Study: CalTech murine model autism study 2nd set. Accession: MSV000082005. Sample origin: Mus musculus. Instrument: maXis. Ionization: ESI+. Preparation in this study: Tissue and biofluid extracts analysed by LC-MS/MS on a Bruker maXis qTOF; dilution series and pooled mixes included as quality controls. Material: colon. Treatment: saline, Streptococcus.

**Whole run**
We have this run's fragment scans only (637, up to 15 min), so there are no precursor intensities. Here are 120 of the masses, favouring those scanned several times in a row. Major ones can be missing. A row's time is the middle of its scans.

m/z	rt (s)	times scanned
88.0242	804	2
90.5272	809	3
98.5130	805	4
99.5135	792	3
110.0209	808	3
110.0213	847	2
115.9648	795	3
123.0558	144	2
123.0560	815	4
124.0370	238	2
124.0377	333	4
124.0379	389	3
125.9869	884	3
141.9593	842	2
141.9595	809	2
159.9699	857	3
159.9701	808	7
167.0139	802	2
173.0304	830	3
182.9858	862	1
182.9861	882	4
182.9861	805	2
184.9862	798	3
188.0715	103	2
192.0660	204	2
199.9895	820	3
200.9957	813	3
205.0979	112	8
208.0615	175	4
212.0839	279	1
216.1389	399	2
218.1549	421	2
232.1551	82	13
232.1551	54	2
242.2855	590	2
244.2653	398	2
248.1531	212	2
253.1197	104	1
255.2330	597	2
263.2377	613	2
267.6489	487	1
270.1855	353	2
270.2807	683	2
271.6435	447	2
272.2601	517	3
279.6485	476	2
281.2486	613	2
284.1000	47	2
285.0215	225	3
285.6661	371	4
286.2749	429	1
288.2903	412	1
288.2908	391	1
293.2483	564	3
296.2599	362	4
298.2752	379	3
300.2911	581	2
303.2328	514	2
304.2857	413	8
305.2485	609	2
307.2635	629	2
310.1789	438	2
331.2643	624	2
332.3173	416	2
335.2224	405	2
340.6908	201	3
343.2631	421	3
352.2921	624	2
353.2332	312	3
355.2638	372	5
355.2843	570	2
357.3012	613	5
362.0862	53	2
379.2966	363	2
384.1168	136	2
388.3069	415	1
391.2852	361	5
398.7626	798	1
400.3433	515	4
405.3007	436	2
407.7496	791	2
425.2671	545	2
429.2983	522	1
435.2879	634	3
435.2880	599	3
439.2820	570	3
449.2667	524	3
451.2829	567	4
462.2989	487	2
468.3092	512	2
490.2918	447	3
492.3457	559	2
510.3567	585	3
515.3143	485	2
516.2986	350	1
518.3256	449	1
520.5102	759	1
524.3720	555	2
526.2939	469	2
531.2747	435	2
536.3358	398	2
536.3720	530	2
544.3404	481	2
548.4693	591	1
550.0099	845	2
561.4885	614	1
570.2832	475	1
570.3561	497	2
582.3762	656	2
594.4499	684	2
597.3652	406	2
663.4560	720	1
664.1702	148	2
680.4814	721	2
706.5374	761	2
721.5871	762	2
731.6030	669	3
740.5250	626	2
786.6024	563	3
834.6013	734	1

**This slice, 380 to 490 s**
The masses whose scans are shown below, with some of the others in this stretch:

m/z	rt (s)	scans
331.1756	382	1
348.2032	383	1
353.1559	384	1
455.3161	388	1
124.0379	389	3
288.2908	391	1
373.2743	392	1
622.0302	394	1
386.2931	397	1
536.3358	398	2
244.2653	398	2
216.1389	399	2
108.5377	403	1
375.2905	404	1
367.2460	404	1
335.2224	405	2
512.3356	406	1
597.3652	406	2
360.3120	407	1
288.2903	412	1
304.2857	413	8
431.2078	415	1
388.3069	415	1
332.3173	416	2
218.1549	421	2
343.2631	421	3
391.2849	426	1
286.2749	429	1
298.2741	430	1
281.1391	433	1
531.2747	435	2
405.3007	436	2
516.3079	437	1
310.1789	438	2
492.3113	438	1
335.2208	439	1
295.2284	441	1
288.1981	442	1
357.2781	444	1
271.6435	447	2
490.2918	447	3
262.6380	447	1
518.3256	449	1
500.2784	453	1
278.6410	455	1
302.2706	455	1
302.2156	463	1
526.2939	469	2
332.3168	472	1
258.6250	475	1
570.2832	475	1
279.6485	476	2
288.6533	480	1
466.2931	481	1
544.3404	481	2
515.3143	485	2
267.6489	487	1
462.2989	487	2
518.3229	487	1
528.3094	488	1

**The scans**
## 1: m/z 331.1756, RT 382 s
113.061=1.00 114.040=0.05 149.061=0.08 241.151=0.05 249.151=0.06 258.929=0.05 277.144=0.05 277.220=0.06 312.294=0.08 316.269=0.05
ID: Best ion formula, uncertain: C16H27O7+.
Ranked candidates for C16H26O7 [M+H]+: Tetraethylene glycol dimethacrylate, C=C(C)C(=O)OCCOCCOCCOCCOC(=O)C(=C)C 40% | none of these 60%

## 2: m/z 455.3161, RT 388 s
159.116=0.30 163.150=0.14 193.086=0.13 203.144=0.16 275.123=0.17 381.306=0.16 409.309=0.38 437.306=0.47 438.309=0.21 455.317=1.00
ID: Fragment formulas: 437.306 C29H41O3+, 203.144 C14H19O+. Best ion formula, uncertain: C29H43O4+.

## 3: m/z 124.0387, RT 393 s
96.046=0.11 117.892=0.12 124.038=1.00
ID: The ion is C6H6NO2+. This scan alone may not settle the call.

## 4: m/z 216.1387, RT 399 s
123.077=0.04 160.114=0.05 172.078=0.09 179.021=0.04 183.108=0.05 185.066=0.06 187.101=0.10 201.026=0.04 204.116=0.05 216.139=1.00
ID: Best ion formula, uncertain: C14H18NO+.

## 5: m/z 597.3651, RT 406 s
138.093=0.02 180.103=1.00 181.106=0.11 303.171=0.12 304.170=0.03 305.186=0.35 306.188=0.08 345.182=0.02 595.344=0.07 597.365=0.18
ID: Tentatively Stercobilinogen, CCC1C(=O)NC(Cc2[nH]c(Cc3[nH]c(CC4NC(=O)C(C)C4CC)c(C)c3CCC(=O)O)c(CCC(=O)O)c2C)C1C or a related isomer (C33H48N4O6, [M+H]+). Class: Tetrapyrroles and derivatives.
Ranked candidates for C33H48N4O6 [M+H]+: Stercobilinogen, CCC1C(=O)NC(Cc2[nH]c(Cc3[nH]c(CC4NC(=O)C(C)C4CC)c(C)c3CCC(=O)O)c(CCC(=O)O)c2C)C1C 42% | none of these 58%

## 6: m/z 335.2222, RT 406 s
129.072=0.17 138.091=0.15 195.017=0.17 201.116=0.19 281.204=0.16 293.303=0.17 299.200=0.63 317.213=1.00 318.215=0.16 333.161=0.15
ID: The ion is C20H31O4+. Some main peaks are unassigned, so the spectrum may be mixed.

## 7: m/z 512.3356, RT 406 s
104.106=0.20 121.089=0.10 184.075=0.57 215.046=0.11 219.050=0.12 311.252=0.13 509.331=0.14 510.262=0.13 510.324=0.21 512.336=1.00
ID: Best ion formula, uncertain: C24H51NO8P+.

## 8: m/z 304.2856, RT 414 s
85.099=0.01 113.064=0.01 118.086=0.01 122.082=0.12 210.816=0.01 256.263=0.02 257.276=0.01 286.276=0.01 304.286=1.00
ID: Peaks explained: 286.276 C17H36NO2+, 122.082 C4H12NO3+, 118.086 C5H12NO2+. The ion is C17H38NO3+. Class: Organonitrogen compounds.
Ranked candidates for C17H37NO3 [M+H]+: N,N-bis(2-hydroxyethyl)tridecan-1-amine oxide, CCCCCCCCCCCCC[N+]([O-])(CCO)CCO 48% | none of these 52%

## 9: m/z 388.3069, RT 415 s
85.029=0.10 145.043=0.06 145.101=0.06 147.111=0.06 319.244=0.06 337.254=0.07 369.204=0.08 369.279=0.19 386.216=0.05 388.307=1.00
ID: Best ion formula, uncertain: C21H42NO5+. This scan alone may not settle the call.

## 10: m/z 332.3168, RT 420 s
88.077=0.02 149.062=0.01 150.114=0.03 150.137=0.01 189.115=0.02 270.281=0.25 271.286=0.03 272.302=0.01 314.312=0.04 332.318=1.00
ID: The ion is C19H42NO3+.

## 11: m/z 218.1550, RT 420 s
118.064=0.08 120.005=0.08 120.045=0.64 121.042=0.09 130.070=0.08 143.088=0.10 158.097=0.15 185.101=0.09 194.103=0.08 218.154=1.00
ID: Assigned ions: 158.097 C11H12N+, 120.045 C7H6NO+. Best ion formula, uncertain: C14H20NO+.

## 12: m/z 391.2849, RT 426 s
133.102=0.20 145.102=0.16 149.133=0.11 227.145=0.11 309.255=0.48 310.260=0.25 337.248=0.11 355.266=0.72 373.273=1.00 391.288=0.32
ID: The ion is C24H39O4+. This scan alone may not settle the call.

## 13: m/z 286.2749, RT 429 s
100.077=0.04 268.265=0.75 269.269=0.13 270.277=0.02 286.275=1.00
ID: Likely formula C17H35NO2 ([M+H]+, ion C17H36NO2+).

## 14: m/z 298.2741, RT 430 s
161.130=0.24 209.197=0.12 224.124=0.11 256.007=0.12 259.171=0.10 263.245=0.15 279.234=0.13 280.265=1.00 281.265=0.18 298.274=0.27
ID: The ion is C18H36NO2+.

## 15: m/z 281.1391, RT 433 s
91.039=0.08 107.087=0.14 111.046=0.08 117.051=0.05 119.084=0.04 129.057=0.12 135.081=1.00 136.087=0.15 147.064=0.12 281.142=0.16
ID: Best ion formula, uncertain: C15H21O5+. This scan alone may not settle the call.

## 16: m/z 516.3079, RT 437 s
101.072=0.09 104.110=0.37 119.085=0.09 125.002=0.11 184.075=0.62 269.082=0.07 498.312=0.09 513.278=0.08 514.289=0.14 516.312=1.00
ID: Peaks explained: 269.082 C16H13O4+, 184.075 C5H15NO4P+. Tentatively the lipid LPC 18:4 (C26H46NO7P, [M+H]+).

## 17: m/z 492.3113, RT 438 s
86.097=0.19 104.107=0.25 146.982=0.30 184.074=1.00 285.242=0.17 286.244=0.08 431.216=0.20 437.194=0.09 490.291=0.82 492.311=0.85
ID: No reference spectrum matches. No formula scored well. Low-mass fragments fit 104.107 C5H14NO+, 86.097 C5H12N+.

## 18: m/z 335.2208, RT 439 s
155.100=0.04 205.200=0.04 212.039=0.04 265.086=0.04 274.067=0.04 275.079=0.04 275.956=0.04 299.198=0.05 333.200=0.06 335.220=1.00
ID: Best ion formula, uncertain: C18H32NaO4+. This scan alone may not settle the call.

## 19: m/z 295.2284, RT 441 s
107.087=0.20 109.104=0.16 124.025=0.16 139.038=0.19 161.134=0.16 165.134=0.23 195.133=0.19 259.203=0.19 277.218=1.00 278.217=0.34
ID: Assigned product ions: 277.218 C18H29O2+, 161.134 C12H17+. Best ion formula, uncertain: C18H31O3+. Some main peaks are unassigned, so the spectrum may be mixed.

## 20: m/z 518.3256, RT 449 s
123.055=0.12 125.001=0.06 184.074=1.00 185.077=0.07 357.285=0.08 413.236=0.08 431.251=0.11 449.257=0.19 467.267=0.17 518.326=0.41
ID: [M+H]+ of LPC 18:3, C26H48NO7P (rule-based lipid annotation).

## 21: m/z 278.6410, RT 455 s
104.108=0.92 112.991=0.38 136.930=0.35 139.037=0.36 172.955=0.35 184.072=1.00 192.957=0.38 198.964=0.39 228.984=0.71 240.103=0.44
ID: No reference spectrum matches. No formula scored well.

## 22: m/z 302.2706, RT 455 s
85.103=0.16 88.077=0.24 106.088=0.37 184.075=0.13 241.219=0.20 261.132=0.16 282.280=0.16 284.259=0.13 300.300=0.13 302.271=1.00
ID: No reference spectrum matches. Formula candidates: C17H36NO3+ 0.60. If right, neutral C17H35NO3, [M+H]+. Low-mass fragments fit 106.088 C4H12NO2+, 88.077 C4H10NO+.

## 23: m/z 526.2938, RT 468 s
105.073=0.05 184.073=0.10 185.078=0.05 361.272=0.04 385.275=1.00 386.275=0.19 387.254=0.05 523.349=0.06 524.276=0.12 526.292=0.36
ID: The ion is C27H45NO7P+.

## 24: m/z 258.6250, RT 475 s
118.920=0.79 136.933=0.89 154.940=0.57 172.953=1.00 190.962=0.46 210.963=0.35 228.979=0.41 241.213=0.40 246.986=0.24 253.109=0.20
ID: Likely inorganic or metal-containing ion. This scan alone may not settle the call.

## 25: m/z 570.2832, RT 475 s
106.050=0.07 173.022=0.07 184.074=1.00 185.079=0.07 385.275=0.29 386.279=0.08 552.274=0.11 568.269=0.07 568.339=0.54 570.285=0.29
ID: Tentatively the lipid LPS 22:6 (C28H44NO9P, [M+H]+).

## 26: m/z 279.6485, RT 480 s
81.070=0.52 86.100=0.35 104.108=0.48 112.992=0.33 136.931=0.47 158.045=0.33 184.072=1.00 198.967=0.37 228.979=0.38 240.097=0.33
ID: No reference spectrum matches. No formula scored well.

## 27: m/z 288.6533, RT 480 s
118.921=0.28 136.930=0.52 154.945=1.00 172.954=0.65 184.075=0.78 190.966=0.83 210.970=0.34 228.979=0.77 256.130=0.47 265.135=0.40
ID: Likely inorganic or metal-containing ion.

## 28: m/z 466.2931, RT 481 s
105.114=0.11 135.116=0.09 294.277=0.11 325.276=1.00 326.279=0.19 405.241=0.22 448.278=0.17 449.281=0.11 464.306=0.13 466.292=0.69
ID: Fragment formulas: 405.241 C20H38O6P+, 325.276 C20H37O3+. Lipid: LPE 17:1 (C22H44NO7P, [M+H]+).

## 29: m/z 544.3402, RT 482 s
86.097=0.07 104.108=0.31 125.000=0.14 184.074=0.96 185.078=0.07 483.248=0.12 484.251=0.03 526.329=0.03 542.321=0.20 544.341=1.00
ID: Fragments are those of a lysophosphatidylcholine. Mass fits LPC 20:4, C28H50NO7P, as [M+H]+.

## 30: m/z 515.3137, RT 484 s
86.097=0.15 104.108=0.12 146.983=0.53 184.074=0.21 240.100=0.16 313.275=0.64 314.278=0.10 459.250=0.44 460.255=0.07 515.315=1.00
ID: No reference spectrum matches. No formula scored well. Low-mass fragments fit 104.108 C5H14NO+, 86.097 C5H12N+.

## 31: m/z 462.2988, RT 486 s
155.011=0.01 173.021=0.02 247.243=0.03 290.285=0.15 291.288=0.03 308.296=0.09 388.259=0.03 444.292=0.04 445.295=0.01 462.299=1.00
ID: Peaks explained: 308.296 C20H38NO+, 290.285 C20H36N+. Likely the lipid LPE O-18:3 (C23H44NO6P, [M+H]+).

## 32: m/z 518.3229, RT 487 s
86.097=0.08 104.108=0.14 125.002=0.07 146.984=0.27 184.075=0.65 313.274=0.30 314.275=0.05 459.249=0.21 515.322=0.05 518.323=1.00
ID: The ion is C24H50NNaO7P+. Class: Glycerophospholipids.

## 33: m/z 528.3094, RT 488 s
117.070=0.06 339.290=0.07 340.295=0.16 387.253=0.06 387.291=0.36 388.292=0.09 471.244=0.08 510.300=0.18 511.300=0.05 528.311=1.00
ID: Best ion formula, uncertain: C27H47NO7P+.

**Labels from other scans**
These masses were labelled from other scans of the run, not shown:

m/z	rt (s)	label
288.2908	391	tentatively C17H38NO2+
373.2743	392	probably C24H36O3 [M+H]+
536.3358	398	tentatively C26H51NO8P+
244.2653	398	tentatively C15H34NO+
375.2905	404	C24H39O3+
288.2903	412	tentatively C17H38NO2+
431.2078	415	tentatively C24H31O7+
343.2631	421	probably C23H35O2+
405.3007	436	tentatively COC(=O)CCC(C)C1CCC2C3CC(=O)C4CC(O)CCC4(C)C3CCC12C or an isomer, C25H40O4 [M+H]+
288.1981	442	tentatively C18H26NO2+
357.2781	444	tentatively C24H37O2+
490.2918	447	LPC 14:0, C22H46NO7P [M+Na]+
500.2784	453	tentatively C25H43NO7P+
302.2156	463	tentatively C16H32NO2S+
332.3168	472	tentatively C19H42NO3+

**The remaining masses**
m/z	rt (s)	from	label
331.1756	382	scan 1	tentatively C16H27O7+
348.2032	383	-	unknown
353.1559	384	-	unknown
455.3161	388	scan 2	tentatively C29H43O4+
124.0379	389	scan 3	probably C6H6NO2+
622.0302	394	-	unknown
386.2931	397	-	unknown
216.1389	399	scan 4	tentatively C14H18NO+
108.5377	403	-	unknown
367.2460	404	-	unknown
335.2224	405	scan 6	probably C20H31O4+ (the spectrum may be mixed)
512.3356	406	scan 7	tentatively C24H51NO8P+
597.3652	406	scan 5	tentatively Stercobilinogen or an isomer, C33H48N4O6 [M+H]+
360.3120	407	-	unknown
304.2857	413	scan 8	C17H38NO3+
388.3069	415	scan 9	tentatively C21H42NO5+
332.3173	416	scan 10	C19H42NO3+
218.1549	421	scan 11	tentatively C14H20NO+
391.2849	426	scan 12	probably C24H39O4+
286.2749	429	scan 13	probably C17H35NO2 [M+H]+
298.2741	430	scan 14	probably C18H36NO2+
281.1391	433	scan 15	tentatively C15H21O5+
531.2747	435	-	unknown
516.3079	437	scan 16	tentatively LPC 18:4, C26H46NO7P [M+H]+
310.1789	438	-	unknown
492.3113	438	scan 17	unknown
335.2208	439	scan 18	tentatively C18H32NaO4+
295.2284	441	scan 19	tentatively C18H31O3+ (the spectrum may be mixed)
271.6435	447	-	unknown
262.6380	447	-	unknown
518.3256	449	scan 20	LPC 18:3, C26H48NO7P [M+H]+
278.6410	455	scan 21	unknown
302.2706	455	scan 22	unknown
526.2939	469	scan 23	probably C27H45NO7P+
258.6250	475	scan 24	probably an inorganic or metal-containing ion
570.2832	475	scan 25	tentatively LPS 22:6, C28H44NO9P [M+H]+
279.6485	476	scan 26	unknown
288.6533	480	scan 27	probably an inorganic or metal-containing ion
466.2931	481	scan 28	LPE 17:1, C22H44NO7P [M+H]+
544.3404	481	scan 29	LPC 20:4, C28H50NO7P [M+H]+
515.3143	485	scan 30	unknown
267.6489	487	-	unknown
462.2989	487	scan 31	likely LPE O-18:3, C23H44NO6P [M+H]+
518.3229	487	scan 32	C24H50NNaO7P+
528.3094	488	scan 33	tentatively C27H47NO7P+